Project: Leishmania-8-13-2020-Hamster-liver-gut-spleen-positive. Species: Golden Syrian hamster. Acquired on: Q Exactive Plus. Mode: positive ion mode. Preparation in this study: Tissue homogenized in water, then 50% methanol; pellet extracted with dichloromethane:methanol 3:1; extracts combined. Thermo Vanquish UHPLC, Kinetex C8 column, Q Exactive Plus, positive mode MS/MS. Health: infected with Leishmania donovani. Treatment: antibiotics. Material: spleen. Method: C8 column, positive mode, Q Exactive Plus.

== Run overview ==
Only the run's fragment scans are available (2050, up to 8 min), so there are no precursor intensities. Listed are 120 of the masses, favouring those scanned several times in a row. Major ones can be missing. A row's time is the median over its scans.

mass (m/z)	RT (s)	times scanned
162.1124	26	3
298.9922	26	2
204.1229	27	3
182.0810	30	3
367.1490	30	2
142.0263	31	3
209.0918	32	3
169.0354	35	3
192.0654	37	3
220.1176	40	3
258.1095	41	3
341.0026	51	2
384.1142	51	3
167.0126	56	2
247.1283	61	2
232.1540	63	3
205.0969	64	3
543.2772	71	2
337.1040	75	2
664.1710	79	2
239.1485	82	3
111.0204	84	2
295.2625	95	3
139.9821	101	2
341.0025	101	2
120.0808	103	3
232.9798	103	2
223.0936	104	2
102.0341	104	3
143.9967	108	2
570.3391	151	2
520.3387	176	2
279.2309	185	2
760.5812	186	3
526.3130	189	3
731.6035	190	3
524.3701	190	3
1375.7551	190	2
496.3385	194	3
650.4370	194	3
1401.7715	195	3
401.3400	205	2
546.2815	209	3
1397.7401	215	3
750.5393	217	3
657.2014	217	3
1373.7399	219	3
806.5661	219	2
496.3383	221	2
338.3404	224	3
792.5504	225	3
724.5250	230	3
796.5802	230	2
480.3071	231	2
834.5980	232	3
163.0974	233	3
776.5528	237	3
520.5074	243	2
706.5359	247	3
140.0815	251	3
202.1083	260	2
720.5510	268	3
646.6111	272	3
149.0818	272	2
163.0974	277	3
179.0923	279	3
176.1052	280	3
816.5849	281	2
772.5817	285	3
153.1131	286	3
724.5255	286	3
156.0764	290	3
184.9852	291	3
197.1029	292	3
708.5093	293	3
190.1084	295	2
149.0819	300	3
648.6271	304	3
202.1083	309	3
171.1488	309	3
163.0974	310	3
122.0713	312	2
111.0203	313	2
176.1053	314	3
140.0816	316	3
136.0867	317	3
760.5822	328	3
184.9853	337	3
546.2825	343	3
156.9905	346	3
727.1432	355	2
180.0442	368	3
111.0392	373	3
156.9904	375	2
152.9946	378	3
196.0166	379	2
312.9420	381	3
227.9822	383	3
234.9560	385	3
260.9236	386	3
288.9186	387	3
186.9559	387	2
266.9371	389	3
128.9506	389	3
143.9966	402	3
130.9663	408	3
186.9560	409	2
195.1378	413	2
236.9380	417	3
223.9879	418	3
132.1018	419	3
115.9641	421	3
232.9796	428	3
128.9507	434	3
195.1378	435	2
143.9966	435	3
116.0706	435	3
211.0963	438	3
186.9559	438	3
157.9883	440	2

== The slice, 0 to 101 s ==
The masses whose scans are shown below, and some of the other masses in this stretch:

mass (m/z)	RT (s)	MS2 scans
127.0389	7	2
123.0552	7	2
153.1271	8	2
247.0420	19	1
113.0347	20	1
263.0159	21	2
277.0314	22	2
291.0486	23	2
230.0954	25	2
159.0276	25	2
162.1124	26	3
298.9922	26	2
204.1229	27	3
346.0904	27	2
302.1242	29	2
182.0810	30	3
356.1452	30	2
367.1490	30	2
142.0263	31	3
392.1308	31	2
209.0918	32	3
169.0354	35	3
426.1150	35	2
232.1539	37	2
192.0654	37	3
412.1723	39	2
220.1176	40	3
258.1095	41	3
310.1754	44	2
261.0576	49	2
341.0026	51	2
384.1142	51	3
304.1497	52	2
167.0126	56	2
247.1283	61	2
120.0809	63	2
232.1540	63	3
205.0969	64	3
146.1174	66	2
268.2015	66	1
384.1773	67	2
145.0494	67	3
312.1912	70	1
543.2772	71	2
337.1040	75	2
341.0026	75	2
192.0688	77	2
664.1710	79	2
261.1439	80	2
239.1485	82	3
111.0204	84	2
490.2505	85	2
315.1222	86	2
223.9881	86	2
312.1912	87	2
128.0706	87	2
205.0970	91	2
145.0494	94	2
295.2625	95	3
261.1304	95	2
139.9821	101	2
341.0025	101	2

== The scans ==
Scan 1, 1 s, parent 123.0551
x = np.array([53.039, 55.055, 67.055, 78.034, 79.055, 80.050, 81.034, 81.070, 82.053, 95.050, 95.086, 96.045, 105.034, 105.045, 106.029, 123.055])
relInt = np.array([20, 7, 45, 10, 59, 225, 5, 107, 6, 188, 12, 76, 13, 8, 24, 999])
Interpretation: Tentatively Nicotinamide, NC(=O)c1cccnc1 (C6H6N2O, [M+H]+).
Peak formulas, by exact mass:
- 123.055 = precursor
- 106.029 = C6H4NO+
- 96.045 = C5H6NO+
- 80.050 = C5H6N+
- 78.034 = C5H4N+
- 67.055 = C5H7+
- 53.039 = C4H5+
Chance of each structure for C6H6N2O [M+H]+:
- Nicotinamide, NC(=O)c1cccnc1 61%
- other 39%

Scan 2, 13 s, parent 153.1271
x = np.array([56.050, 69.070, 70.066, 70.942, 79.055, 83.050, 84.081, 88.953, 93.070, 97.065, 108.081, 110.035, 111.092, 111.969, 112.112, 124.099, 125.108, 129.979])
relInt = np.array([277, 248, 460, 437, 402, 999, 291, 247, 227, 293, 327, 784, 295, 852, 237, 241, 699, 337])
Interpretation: Precursor loses C4H8 to 97.065. Small ions: 125.108 C7H13N2+, 112.112 C7H14N+, 111.092 C6H11N2+, 108.081 C7H10N+, 93.070 C7H9+, 84.081 C5H10N+, 83.050 C5H7O+, 79.055 C6H7+, 69.070 C5H9+. Possible markers: 84.081 (lysine or pipecolate immonium).

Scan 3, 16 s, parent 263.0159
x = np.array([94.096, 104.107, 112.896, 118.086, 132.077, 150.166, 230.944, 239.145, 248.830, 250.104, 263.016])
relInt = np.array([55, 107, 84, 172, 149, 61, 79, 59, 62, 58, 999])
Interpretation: Likely inorganic or metal-containing ion. This scan alone may not settle the call.

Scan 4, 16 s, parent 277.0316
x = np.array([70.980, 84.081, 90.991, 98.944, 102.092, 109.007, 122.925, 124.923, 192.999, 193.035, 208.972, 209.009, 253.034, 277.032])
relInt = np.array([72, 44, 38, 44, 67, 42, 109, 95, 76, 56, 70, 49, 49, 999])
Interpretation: Likely inorganic or metal-containing ion. This scan alone may not settle the call.

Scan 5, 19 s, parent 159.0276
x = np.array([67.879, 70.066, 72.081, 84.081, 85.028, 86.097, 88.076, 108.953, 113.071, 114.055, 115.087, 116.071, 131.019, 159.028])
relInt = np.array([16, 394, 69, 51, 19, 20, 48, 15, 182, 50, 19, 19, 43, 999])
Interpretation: No confident match or formula.

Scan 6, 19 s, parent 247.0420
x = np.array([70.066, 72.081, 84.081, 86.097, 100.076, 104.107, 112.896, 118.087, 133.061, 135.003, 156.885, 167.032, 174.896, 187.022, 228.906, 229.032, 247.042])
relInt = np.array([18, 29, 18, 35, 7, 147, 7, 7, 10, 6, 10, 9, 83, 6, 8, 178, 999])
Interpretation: Precursor loses H2O to 229.032.

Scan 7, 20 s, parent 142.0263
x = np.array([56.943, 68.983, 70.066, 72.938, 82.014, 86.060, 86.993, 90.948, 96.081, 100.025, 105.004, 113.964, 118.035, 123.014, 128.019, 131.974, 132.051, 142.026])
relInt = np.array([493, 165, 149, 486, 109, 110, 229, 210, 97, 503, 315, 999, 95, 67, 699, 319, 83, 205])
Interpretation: Likely inorganic or metal-containing ion. This scan alone may not settle the call.

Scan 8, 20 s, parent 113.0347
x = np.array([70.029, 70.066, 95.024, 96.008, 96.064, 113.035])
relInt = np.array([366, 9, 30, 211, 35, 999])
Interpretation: [M+H]+ of C4H4N2O2, probably Uracil, O=c1cc[nH]c(=O)[nH]1. Likely class: Diazines.
Peak formulas, by exact mass:
- 113.035 = precursor
- 96.008 = C4H2NO2+
- 95.024 = C4H3N2O+
- 70.029 = C3H4NO+
Chance of each structure for C4H4N2O2 [M+H]+:
- Uracil, O=c1cc[nH]c(=O)[nH]1 80%
- other 20%

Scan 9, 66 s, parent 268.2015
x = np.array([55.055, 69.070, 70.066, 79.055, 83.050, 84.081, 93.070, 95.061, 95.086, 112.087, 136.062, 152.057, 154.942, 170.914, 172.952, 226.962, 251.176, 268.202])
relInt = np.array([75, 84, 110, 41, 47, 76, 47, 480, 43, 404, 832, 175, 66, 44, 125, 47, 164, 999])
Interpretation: Tentative composition C14H26N3O2+. The call may need more than this one scan.
Peak formulas, by exact mass:
- 268.202 = precursor
- 251.176 = C14H23N2O2+
- 112.087 = C5H10N3+
- 95.086 = C7H11+
- 95.061 = C5H7N2+
- 93.070 = C7H9+
- 84.081 = C5H10N+
- 83.050 = C5H7O+
- 79.055 = C6H7+
- 70.066 = C4H8N+
- 69.070 = C5H9+
- 55.055 = C4H7+

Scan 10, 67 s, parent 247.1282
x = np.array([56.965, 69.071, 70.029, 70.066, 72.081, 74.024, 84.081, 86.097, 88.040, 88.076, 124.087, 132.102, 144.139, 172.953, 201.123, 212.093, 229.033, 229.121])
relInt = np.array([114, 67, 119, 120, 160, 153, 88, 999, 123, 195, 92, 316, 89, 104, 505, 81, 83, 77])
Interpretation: Ion C10H19N2O5+, likely [M+H]+ of C10H18N2O5; structure open.
Peak formulas, by exact mass:
- 212.093 = C10H14NO4+
- 201.123 = C9H17N2O3+
- 144.139 = C8H18NO+
- 132.102 = C6H14NO2+
- 88.076 = C4H10NO+
- 88.040 = C3H6NO2+
- 86.097 = C5H12N+
- 84.081 = C5H10N+
- 74.024 = C2H4NO2+
- 72.081 = C4H10N+
- 70.066 = C4H8N+
- 70.029 = C3H4NO+
- 69.071 = C5H9+
Chance of each structure for C10H18N2O5 [M+H]+:
- Asp-Ile, CCC(C)C(NC(=O)C(N)CC(=O)O)C(=O)O 24%
- aspartylleucine, CC(C)CC(NC(=O)C(N)CC(=O)O)C(=O)O 12%
- other 64%

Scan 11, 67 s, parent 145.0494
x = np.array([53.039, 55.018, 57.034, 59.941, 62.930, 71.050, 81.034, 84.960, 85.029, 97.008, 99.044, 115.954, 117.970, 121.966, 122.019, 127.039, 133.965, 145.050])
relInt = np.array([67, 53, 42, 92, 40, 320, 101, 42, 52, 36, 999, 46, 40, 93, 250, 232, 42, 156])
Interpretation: Ion formula C6H9O4+; adduct and structure open.
Peak formulas, by exact mass:
- 145.050 = precursor
- 127.039 = C6H7O3+
- 99.044 = C5H7O2+
- 85.029 = C4H5O2+
- 81.034 = C5H5O+
- 71.050 = C4H7O+
- 57.034 = C3H5O+
- 55.018 = C3H3O+
- 53.039 = C4H5+

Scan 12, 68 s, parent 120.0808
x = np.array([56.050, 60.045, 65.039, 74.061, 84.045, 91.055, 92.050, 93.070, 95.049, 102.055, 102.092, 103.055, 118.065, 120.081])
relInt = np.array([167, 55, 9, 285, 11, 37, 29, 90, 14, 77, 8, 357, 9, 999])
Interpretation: Ion formula C8H10N+; adduct and structure open.
Peak formulas, by exact mass:
- 120.081 = precursor
- 103.055 = C8H7+
- 93.070 = C7H9+
- 92.050 = C6H6N+
- 91.055 = C7H7+
- 56.050 = C3H6N+

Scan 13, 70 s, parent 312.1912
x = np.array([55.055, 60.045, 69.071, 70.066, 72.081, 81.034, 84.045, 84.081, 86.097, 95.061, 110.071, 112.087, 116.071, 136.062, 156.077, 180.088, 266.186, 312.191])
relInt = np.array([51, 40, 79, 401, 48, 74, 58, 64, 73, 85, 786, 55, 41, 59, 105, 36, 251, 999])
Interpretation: Ion C15H26N3O4+, likely [M+H]+ of C15H25N3O4; structure open. Likely class: Carboxylic acids and derivatives.
Peak formulas, by exact mass:
- 312.191 = precursor
- 266.186 = C14H24N3O2+
- 156.077 = C6H10N3O2+
- 116.071 = C5H10NO2+
- 112.087 = C5H10N3+
- 110.071 = C5H8N3+
- 95.061 = C5H7N2+
- 86.097 = C5H12N+
- 84.081 = C5H10N+
- 84.045 = C4H6NO+
- 81.034 = C5H5O+
- 72.081 = C4H10N+
- 70.066 = C4H8N+
- 69.071 = C5H9+
- 60.045 = C2H6NO+
- 55.055 = C4H7+
Chance of each structure for C15H25N3O4 [M+H]+:
- O=C(CCCCCCCCO)NC(Cc1cnc[nH]1)C(=O)O (in silico) 10%
- CCCCCCCC(O)C(=O)NC(Cc1cnc[nH]1)C(=O)O (in silico) 7%
- CCCCCC1OC(O)CC1n1cnc(CC(N)C(=O)O)c1 4%
- other 79%

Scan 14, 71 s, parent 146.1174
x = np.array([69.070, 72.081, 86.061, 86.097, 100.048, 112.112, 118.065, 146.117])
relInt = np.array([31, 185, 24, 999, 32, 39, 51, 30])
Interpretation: Ion formula C7H16NO2+; adduct and structure open.
Peak formulas, by exact mass:
- 146.117 = precursor
- 86.097 = C5H12N+
- 72.081 = C4H10N+

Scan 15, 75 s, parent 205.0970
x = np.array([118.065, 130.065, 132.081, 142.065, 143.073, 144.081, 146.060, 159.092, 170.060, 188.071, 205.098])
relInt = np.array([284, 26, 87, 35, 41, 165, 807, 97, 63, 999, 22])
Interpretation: C11H12N2O2, seen as [M+H]+. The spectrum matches Tryptophan, NC(Cc1c[nH]c2ccccc12)C(=O)O (MSI level 2). Ambiguous: O=C(O)CNCc1c[nH]c2ccccc12 fits too.
Peak formulas, by exact mass:
- 205.098 = precursor
- 188.071 = C11H10NO2+
- 170.060 = C11H8NO+
- 159.092 = C10H11N2+
- 146.060 = C9H8NO+
- 144.081 = C10H10N+
- 142.065 = C10H8N+
- 132.081 = C9H10N+
- 130.065 = C9H8N+
- 118.065 = C8H8N+

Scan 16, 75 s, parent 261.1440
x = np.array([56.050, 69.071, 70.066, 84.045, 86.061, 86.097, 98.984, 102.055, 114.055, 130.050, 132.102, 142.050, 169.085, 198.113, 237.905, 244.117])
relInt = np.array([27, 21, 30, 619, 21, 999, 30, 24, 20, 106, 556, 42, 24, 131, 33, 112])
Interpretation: [M+H]+, C11H20N2O5, CC(C)CC(NC(=O)CCC(N)C(=O)O)C(=O)O, gamma-Glutamylleucine [level 2] No standard was run, so an isomer is possible.
Peak formulas, by exact mass:
- 244.117 = C11H18NO5+
- 198.113 = C10H16NO3+
- 142.050 = C6H8NO3+
- 132.102 = C6H14NO2+
- 130.050 = C5H8NO3+
- 102.055 = C4H8NO2+
- 86.097 = C5H12N+
- 86.061 = C4H8NO+
- 84.045 = C4H6NO+
- 56.050 = C3H6N+

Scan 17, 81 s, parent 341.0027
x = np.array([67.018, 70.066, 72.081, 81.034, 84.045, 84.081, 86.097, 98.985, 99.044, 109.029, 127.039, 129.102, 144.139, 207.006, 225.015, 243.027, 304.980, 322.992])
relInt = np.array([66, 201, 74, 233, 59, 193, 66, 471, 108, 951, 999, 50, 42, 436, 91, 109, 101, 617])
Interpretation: [M+H]+ of Fosfructose (C6H14O12P2); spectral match. O=P(O)(O)OCC1OC(O)(COP(=O)(O)O)C(O)C1O No standard was run, so an isomer is possible.
Peak formulas, by exact mass:
- 322.992 = C6H13O11P2+
- 127.039 = C6H7O3+
- 109.029 = C6H5O2+
- 99.044 = C5H7O2+
- 98.985 = H4O4P+
- 81.034 = C5H5O+
- 67.018 = C4H3O+

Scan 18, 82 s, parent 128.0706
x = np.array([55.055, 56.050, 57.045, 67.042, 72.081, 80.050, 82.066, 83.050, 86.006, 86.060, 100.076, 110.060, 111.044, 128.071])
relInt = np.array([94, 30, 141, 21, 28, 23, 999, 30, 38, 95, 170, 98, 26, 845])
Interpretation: Ion formula C6H10NO2+; adduct and structure open.
Peak formulas, by exact mass:
- 128.071 = precursor
- 110.060 = C6H8NO+
- 100.076 = C5H10NO+
- 86.060 = C4H8NO+
- 82.066 = C5H8N+
- 55.055 = C4H7+

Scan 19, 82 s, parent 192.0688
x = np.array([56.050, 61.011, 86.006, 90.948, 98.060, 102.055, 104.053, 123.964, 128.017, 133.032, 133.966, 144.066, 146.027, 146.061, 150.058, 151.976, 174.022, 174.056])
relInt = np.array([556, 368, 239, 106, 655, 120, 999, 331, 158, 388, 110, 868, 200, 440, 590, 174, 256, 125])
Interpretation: Putatively N-acetyl-dl-methionine (C7H13NO3S, [M+H]+): CSCCC(NC(C)=O)C(=O)O No standard was run, so an isomer is possible.
Peak formulas, by exact mass:
- 150.058 = C5H12NO2S+
- 146.027 = C5H8NO2S+
- 144.066 = C6H10NO3+
- 133.032 = C5H9O2S+ (piece *C(CCSC)C(=O)O)
- 128.017 = C5H6NOS+
- 104.053 = C4H10NS+
- 102.055 = C4H8NO2+
- 98.060 = C5H8NO+
- 86.006 = C3H4NS+
- 61.011 = C2H5S+
- 56.050 = C3H6N+

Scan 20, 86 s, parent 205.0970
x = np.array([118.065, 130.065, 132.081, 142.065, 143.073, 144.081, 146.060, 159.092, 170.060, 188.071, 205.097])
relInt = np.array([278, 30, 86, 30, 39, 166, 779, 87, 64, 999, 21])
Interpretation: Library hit: Tryptophan; C11H12N2O2; [M+H]+; NC(Cc1c[nH]c2ccccc12)C(=O)O. The isomer O=C(O)CNCc1c[nH]c2ccccc12 fits about as well.
Peak formulas, by exact mass:
- 205.097 = precursor
- 188.071 = C11H10NO2+
- 170.060 = C11H8NO+
- 159.092 = C10H11N2+
- 146.060 = C9H8NO+
- 144.081 = C10H10N+
- 142.065 = C10H8N+
- 132.081 = C9H10N+
- 130.065 = C9H8N+
- 118.065 = C8H8N+

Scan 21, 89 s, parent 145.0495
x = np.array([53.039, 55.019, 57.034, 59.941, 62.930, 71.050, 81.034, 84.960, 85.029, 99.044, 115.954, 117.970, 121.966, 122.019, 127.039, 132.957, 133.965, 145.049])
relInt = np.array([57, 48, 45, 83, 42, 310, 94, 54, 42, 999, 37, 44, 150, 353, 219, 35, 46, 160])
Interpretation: Ion formula C6H9O4+; adduct and structure open.
Peak formulas, by exact mass:
- 145.049 = precursor
- 127.039 = C6H7O3+
- 99.044 = C5H7O2+
- 85.029 = C4H5O2+
- 81.034 = C5H5O+
- 71.050 = C4H7O+
- 57.034 = C3H5O+
- 55.019 = C3H3O+
- 53.039 = C4H5+

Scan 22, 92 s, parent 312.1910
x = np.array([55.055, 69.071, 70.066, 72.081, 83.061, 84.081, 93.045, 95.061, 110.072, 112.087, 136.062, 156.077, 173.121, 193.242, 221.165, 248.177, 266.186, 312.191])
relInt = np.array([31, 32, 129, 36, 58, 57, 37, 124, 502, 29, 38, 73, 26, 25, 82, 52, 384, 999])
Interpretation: Ion C15H26N3O4+, likely [M+H]+ of C15H25N3O4; structure open.
Peak formulas, by exact mass:
- 312.191 = precursor
- 266.186 = C14H24N3O2+
- 248.177 = C14H22N3O+
- 221.165 = C13H21N2O+
- 156.077 = C6H10N3O2+
- 136.062 = C4H10NO4+
- 112.087 = C5H10N3+
- 110.072 = C5H8N3+
- 95.061 = C5H7N2+
- 93.045 = C5H5N2+
- 84.081 = C5H10N+
- 83.061 = C4H7N2+
- 72.081 = C4H10N+
- 70.066 = C4H8N+
- 69.071 = C5H9+
- 55.055 = C4H7+
Chance of each structure for C15H25N3O4 [M+H]+:
- O=C(CCCCCCCCO)NC(Cc1cnc[nH]1)C(=O)O (in silico) 10%
- CCCCCCCC(O)C(=O)NC(Cc1cnc[nH]1)C(=O)O (in silico) 7%
- CCCCCC1OC(O)CC1n1cnc(CC(N)C(=O)O)c1 4%
- other 79%

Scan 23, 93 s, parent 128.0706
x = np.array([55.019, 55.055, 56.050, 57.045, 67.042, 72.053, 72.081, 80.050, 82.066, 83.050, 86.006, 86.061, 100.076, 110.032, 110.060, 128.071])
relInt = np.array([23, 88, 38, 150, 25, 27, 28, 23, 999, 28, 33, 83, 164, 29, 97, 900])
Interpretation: Ion formula C6H10NO2+; adduct and structure open.
Peak formulas, by exact mass:
- 128.071 = precursor
- 110.060 = C6H8NO+
- 100.076 = C5H10NO+
- 86.061 = C4H8NO+
- 82.066 = C5H8N+
- 55.055 = C4H7+

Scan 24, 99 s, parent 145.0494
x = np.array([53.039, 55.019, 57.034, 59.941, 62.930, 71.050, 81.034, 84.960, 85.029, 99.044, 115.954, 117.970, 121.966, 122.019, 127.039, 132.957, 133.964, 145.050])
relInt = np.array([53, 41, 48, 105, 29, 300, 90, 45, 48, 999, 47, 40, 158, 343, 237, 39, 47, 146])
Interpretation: Ion formula C6H9O4+; adduct and structure open.
Peak formulas, by exact mass:
- 145.050 = precursor
- 127.039 = C6H7O3+
- 99.044 = C5H7O2+
- 85.029 = C4H5O2+
- 81.034 = C5H5O+
- 71.050 = C4H7O+
- 57.034 = C3H5O+
- 55.019 = C3H3O+
- 53.039 = C4H5+

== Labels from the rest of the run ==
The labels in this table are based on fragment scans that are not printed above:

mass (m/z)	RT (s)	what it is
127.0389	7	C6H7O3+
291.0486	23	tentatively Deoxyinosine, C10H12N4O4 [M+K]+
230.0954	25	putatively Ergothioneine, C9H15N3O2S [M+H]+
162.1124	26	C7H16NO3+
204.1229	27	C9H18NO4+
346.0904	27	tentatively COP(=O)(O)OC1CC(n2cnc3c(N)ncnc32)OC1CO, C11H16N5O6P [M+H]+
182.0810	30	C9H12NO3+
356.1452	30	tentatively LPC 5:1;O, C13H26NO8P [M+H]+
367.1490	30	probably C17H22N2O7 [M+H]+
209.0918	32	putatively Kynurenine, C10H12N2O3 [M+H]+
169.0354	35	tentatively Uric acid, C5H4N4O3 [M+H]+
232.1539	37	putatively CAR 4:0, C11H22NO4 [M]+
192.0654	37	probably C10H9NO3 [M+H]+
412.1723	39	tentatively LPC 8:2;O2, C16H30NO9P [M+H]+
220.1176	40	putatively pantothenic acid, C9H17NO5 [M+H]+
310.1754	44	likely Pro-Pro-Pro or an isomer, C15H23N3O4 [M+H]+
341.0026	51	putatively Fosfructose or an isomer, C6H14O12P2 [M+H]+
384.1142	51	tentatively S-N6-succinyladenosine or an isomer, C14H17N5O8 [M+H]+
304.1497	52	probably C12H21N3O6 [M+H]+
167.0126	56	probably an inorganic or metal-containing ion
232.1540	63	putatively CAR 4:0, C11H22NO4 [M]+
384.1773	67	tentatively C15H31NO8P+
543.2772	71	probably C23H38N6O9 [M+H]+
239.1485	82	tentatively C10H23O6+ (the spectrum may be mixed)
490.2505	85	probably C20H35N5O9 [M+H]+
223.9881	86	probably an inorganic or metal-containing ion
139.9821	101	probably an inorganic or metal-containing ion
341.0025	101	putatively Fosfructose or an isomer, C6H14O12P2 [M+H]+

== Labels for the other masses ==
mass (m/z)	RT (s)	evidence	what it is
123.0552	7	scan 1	tentatively Nicotinamide, C6H6N2O [M+H]+
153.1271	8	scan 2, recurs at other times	unknown (perhaps background, or a peak's tail)
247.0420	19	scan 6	unknown
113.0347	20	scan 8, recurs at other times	likely Uracil, C4H4N2O2 [M+H]+ (perhaps background, or a peak's tail)
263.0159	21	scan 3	probably an inorganic or metal-containing ion
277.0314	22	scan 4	probably an inorganic or metal-containing ion
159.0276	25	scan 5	unknown
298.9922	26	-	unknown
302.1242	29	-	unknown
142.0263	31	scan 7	probably an inorganic or metal-containing ion
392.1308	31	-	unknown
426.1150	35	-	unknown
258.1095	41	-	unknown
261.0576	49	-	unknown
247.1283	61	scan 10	probably C10H18N2O5 [M+H]+
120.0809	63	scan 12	C8H10N+
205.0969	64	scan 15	putatively Tryptophan or an isomer, C11H12N2O2 [M+H]+
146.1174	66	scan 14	C7H16NO2+
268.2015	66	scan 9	tentatively C14H26N3O2+
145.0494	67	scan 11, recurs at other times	C6H9O4+ (perhaps background, or a peak's tail)
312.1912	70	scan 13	probably C15H25N3O4 [M+H]+
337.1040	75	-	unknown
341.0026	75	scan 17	putatively Fosfructose or an isomer, C6H14O12P2 [M+H]+
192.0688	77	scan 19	putatively N-acetyl-dl-methionine, C7H13NO3S [M+H]+
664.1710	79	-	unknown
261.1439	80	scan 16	putatively gamma-Glutamylleucine or an isomer, C11H20N2O5 [M+H]+
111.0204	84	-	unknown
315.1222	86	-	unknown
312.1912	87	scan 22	probably C15H25N3O4 [M+H]+
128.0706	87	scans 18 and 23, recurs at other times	C6H10NO2+ (perhaps background, or a peak's tail)
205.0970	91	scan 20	putatively Tryptophan or an isomer, C11H12N2O2 [M+H]+
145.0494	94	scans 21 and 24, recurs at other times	C6H9O4+ (perhaps background, or a peak's tail)
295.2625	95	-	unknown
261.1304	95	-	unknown